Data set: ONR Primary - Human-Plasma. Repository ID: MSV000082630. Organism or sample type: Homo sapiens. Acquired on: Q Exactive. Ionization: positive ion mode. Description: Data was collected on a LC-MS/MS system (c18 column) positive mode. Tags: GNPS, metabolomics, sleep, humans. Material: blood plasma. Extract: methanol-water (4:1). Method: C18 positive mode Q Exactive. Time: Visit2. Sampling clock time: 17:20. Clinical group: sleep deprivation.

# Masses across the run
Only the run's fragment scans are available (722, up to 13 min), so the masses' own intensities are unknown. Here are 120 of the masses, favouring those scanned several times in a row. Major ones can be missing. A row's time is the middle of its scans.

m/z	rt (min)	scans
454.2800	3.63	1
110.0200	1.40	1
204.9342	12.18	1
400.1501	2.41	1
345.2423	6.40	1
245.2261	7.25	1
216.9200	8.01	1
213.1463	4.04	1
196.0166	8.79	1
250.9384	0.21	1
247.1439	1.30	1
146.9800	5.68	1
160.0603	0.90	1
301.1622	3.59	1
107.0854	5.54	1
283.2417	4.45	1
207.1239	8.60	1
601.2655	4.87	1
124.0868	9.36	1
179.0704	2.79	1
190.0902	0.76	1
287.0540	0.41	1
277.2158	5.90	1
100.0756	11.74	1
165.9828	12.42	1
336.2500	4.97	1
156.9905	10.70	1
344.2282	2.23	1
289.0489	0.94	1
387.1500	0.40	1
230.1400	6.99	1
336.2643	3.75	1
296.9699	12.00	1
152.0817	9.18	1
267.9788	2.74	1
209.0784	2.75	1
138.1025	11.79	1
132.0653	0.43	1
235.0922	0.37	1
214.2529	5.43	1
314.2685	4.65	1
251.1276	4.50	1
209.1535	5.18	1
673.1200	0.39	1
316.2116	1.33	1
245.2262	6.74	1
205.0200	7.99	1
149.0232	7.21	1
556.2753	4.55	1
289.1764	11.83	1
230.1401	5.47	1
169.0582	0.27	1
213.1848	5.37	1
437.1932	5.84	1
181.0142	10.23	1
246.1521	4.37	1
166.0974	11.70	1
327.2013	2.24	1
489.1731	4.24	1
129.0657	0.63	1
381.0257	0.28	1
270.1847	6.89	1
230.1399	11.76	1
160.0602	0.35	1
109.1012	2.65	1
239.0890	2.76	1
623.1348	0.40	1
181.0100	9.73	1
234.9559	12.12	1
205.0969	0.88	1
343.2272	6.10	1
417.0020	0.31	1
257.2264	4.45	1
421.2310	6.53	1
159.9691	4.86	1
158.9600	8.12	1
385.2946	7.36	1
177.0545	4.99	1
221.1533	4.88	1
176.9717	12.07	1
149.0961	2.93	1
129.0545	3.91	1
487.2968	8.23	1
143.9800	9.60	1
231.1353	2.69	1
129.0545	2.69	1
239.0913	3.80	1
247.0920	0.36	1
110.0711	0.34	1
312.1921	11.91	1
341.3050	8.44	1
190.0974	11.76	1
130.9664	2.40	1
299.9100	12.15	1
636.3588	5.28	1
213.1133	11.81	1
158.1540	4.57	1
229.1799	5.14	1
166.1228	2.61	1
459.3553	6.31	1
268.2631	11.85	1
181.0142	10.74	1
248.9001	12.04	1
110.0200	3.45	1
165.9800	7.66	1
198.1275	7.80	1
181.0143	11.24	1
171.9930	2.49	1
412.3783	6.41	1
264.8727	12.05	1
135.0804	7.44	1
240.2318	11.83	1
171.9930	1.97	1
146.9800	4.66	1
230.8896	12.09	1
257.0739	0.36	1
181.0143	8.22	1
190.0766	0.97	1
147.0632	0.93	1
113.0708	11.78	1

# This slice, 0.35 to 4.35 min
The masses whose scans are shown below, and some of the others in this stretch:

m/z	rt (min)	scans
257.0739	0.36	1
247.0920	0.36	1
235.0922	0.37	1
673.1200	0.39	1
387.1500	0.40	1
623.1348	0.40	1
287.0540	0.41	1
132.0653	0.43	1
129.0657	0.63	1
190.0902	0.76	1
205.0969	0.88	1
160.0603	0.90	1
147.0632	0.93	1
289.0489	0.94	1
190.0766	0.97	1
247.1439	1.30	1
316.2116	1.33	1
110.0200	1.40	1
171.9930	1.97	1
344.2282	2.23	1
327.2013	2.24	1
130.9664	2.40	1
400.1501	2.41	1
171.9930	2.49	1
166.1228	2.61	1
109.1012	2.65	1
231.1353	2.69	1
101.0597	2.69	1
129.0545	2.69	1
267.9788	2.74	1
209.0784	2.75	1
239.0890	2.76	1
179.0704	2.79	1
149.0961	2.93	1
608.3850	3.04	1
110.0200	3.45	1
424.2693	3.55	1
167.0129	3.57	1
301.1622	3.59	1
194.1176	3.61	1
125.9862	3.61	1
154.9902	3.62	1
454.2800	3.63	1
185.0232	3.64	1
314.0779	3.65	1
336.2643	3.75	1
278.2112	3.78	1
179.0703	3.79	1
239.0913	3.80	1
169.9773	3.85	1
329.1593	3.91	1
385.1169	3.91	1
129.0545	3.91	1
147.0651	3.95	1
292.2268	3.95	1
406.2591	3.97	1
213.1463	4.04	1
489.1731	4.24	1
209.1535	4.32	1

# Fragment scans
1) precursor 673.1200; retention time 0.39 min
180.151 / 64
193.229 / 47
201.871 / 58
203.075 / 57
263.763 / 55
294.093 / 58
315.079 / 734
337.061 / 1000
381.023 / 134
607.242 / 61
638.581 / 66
The ion at 337.061 would be the monomer if this is a proton-bound dimer. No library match. Formula candidates: C34H25O15+, score 0.23.

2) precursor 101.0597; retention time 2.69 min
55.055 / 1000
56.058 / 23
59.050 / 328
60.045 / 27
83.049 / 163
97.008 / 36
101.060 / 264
Composition C5H9O2+; not identified further. Possibly formed in the source. Confidence 1.00.
Peaks:
55.055 = C4H7+ (CH2O2 lost)
59.050 = C3H7O+ (C2H2O lost)
83.049 = C5H7O+ (H2O lost)
101.060 = precursor

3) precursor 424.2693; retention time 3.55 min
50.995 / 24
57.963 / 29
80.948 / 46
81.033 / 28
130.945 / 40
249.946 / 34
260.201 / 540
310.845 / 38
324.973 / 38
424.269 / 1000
Best ion formula, uncertain: C23H38NO6+. Confidence 0.71.
Peaks:
81.033 = C5H5O+
260.201 = C17H26NO+ (C6H12O5 lost)
424.269 = precursor

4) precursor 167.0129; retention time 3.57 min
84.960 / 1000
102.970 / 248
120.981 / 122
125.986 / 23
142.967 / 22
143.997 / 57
Likely inorganic or metal-containing ion. Confidence 0.80.

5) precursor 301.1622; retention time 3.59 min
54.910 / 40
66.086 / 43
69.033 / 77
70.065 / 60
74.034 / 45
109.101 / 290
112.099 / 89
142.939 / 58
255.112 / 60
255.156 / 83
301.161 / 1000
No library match. No confident formula. Losses from the precursor: CH2O2 to 255.156. Fragments with one fitting formula: 109.101 C8H13+, 70.065 C4H8N+, 69.033 C4H5O+. Often a marker: 70.065 (proline immonium); isomers are possible.

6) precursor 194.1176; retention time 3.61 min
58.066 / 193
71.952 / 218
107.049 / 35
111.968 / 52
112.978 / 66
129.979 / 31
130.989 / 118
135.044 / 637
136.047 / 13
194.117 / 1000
C11H16NO2+; most likely C11H16NO2 as [M]+. No structure assigned. Confidence 0.81.
Ranked candidates for C11H16NO2 [M]+:
(4-carboxyphenyl)methyl-trimethylazanium, C[N+](C)(C)Cc1ccc(C(=O)O)cc1: 48%
(3-carboxyphenyl)methyl-trimethylazanium, C[N+](C)(C)Cc1cccc(C(=O)O)c1: 3%
other: 49%
Peaks:
58.066 = C3H8N+ (C8H8O2 lost)
107.049 = C7H7O+ (C4H9NO lost)
135.044 = C8H7O2+ (C3H9N lost)
194.117 = precursor

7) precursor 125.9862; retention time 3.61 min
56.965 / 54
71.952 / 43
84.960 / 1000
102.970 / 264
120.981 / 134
Likely calcium adduct ion: CaC3H4NO2+. Confidence 0.65.

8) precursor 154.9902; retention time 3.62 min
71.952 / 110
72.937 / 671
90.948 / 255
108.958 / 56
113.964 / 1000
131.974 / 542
Likely inorganic or metal-containing ion. Confidence 0.80.

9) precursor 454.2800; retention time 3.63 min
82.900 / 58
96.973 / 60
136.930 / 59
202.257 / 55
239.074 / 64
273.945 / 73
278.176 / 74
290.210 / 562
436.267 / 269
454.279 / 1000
Best ion formula, uncertain: C24H40NO7+. This scan alone may not settle the call.

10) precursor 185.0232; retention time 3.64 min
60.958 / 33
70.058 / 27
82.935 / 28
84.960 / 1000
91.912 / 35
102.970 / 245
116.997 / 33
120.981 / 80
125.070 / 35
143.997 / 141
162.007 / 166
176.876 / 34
Likely calcium adduct ion: CaC5H9N2O3+. Confidence 0.93.

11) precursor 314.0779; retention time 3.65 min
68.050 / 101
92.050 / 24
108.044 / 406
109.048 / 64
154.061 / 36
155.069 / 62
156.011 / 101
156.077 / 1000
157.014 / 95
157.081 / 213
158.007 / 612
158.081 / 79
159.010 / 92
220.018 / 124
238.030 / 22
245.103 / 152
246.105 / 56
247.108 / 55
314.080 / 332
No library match. No confident formula. Fragments with one fitting formula: 158.081 C7H12NO3+, 156.077 C6H10N3O2+, 108.044 C6H6NO+, 68.050 C4H6N+.

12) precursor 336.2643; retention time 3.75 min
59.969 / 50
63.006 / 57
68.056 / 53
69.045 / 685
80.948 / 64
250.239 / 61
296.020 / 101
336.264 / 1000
C19H34N3O2+; most likely C19H33N3O2 as [M+H]+. No structure assigned. This scan alone may not settle the call. Confidence 0.72.
Peaks:
69.045 = C3H5N2+
336.264 = precursor

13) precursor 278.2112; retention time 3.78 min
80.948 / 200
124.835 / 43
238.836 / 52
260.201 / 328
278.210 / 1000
C17H28NO2+; most likely C17H27NO2 as [M+H]+. No structure assigned. Confidence 0.74.
Ranked candidates for C17H27NO2 [M+H]+:
CC1CC(O)C23CC4CN(C)CCC4C2C(=O)CC3C1: 7%
CC1CC2CC(=O)C3CCCN4CCCCC23C4(O)C1: 4%
other: 89%
Peaks:
260.201 = C17H26NO+ (H2O lost)
278.210 = precursor

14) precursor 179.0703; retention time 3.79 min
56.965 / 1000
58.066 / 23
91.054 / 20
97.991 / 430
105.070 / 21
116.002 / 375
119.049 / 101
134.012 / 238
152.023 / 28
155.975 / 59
Composition C10H11O3+; not identified further. Possibly formed in the source. Some main peaks are unassigned, so the spectrum may be mixed.

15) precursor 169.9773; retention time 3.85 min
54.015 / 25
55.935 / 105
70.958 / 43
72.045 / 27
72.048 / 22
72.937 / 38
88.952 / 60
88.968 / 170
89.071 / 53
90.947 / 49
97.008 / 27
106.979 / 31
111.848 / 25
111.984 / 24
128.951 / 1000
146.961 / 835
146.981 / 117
Likely inorganic or metal-containing ion. Confidence 0.80.

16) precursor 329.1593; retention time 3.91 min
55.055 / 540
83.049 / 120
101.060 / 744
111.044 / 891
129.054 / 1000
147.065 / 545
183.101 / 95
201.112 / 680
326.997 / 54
Composition C16H25O7+; not identified further. Confidence 0.99.
Ranked candidates for C16H26O8 [M+H-H2O]+:
6-[4-(5-carboxypentanoyloxy)butoxy]-6-oxohexanoic acid, O=C(O)CCCCC(=O)OCCCCOC(=O)CCCCC(=O)O: 31%
6-[3-(5-carboxypentanoyloxy)butoxy]-6-oxohexanoic acid, CC(CCOC(=O)CCCCC(=O)O)OC(=O)CCCCC(=O)O: 12%
CC(COC(=O)CCCCC(=O)O)COC(=O)CCCCC(=O)O: 12%
other: 45%
Peaks:
55.055 = C4H7+
83.049 = C5H7O+
101.060 = C5H9O2+
111.044 = C6H7O2+
129.054 = C6H9O3+
147.065 = C6H11O4+ (C10H14O3 lost)
183.101 = C10H15O3+ (C6H10O4 lost)
201.112 = C10H17O4+ (C6H8O3 lost)

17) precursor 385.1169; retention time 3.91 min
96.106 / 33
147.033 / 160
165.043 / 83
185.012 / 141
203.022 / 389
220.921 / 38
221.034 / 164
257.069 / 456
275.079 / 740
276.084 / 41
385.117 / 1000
Likely metal adduct ion. Confidence 0.51.

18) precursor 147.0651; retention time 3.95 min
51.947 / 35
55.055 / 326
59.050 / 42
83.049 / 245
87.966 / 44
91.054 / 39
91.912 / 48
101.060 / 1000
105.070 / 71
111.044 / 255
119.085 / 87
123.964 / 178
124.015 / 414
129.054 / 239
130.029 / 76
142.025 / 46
Composition C6H11O4+; not identified further. Possibly formed in the source. Confidence 1.00.
Peaks:
55.055 = C4H7+ (C2H4O4 lost)
59.050 = C3H7O+ (C3H4O3 lost)
83.049 = C5H7O+ (CH2O2 + H2O lost)
101.060 = C5H9O2+ (CH2O2 lost)
111.044 = C6H7O2+ (2 H2O lost)
129.054 = C6H9O3+ (H2O lost)

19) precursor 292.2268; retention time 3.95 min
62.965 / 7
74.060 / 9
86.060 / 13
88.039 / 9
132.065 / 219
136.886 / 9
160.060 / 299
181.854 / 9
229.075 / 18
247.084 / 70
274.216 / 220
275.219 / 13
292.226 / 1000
Best ion formula, uncertain: C18H30NO2+.

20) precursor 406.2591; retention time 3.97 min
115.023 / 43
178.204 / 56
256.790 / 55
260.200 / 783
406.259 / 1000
Best ion formula, uncertain: C23H36NO5+. This scan alone may not settle the call. Confidence 0.75.
Peaks:
260.200 = C17H26NO+ (C6H10O4 lost)
406.259 = precursor

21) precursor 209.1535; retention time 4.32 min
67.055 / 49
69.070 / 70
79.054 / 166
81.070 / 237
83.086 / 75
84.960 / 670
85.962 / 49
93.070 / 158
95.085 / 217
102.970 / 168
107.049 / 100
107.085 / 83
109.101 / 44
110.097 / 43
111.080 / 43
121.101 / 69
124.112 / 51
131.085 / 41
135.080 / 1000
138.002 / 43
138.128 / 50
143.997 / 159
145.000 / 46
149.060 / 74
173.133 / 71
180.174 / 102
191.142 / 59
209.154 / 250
Composition C13H21O2+; not identified further. Confidence 0.99.
Ranked candidates for C13H20O2 [M+H]+:
CC1CC=C2C(C)(C)CC(=O)CC2(C)O1: 8%
CC1(C)OC1CCC1=CCCC(C=O)C1: 5%
other: 87%
Peaks:
67.055 = C5H7+ (C8H14O2 lost)
69.070 = C5H9+ (C8H12O2 lost)
79.054 = C6H7+ (C7H14O2 lost)
81.070 = C6H9+ (C7H12O2 lost)
83.086 = C6H11+ (C7H10O2 lost)
93.070 = C7H9+ (C6H12O2 lost)
95.085 = C7H11+ (C6H10O2 lost)
107.049 = C7H7O+ (C6H14O lost)
107.085 = C8H11+ (C5H10O2 lost)
109.101 = C8H13+ (C5H8O2 lost)
111.080 = C7H11O+ (C6H10O lost)
121.101 = C9H13+ (C4H8O2 lost)
131.085 = C10H11+
135.080 = C9H11O+ (C4H10O lost)
173.133 = C13H17+ (2 H2O lost)
191.142 = C13H19O+ (H2O lost)
209.154 = precursor

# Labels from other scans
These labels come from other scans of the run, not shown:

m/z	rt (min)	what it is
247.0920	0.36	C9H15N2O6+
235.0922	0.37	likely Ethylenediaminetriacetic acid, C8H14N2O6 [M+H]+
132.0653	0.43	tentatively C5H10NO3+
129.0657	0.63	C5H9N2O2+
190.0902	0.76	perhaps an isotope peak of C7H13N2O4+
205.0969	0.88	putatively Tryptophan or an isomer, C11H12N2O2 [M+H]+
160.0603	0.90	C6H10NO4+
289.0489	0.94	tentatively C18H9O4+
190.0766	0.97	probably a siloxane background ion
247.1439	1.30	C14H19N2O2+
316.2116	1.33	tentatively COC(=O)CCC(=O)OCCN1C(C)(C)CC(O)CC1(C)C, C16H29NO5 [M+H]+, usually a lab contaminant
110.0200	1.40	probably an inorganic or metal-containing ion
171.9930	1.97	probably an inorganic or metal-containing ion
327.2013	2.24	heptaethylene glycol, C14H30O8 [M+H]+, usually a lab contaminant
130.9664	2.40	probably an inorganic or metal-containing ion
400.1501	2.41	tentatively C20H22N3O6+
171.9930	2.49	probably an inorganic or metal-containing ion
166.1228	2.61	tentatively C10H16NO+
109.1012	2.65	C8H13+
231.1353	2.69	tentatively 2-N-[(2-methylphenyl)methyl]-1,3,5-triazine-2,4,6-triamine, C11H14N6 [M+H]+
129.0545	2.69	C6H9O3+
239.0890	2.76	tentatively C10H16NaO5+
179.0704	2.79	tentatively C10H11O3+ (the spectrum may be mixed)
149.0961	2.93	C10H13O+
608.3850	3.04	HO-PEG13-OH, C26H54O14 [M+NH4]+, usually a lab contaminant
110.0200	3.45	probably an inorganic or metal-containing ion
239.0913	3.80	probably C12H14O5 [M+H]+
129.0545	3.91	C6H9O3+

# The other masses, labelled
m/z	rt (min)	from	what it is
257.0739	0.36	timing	probably [M+Na]+ of the molecule that gives 235.0922 (likely Ethylenediaminetriacetic acid)
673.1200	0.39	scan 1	no label
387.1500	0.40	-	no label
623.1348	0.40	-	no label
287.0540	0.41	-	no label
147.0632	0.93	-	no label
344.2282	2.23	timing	probably [M+NH4]+ of the molecule that gives 327.2013 (heptaethylene glycol), usually a lab contaminant
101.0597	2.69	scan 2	C5H9O2+
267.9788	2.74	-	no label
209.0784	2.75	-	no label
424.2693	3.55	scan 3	tentatively C23H38NO6+
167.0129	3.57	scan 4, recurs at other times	probably an inorganic or metal-containing ion (perhaps background, or a peak's tail)
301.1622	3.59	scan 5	no label
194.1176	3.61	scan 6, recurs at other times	probably C11H16NO2 [M]+ (perhaps background, or a peak's tail)
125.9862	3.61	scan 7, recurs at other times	probably a calcium adduct ion (perhaps background, or a peak's tail)
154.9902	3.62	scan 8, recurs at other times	probably an inorganic or metal-containing ion (perhaps background, or a peak's tail)
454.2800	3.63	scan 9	tentatively C24H40NO7+
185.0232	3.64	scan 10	probably a calcium adduct ion
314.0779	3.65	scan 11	no label
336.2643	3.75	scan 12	probably C19H33N3O2 [M+H]+
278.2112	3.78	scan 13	probably C17H27NO2 [M+H]+
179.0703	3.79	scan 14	probably C10H11O3+ (the spectrum may be mixed)
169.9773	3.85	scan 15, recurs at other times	probably an inorganic or metal-containing ion (perhaps background, or a peak's tail)
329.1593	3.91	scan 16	C16H25O7+
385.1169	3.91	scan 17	probably a metal adduct ion
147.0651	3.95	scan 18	C6H11O4+
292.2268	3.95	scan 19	tentatively C18H30NO2+
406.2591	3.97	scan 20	tentatively C23H36NO5+
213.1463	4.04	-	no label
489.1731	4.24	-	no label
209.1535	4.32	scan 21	C13H21O2+

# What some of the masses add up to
- At 0.37 min, 2 masses probably come from one molecule, likely Ethylenediaminetriacetic acid (C8H14N2O6): 235.0922 [M+H]+ and 257.0739 [M+Na]+.
- At 2.24 min, 2 masses probably come from one molecule, heptaethylene glycol (C14H30O8), usually a lab contaminant: 327.2013 [M+H]+ and 344.2282 [M+NH4]+.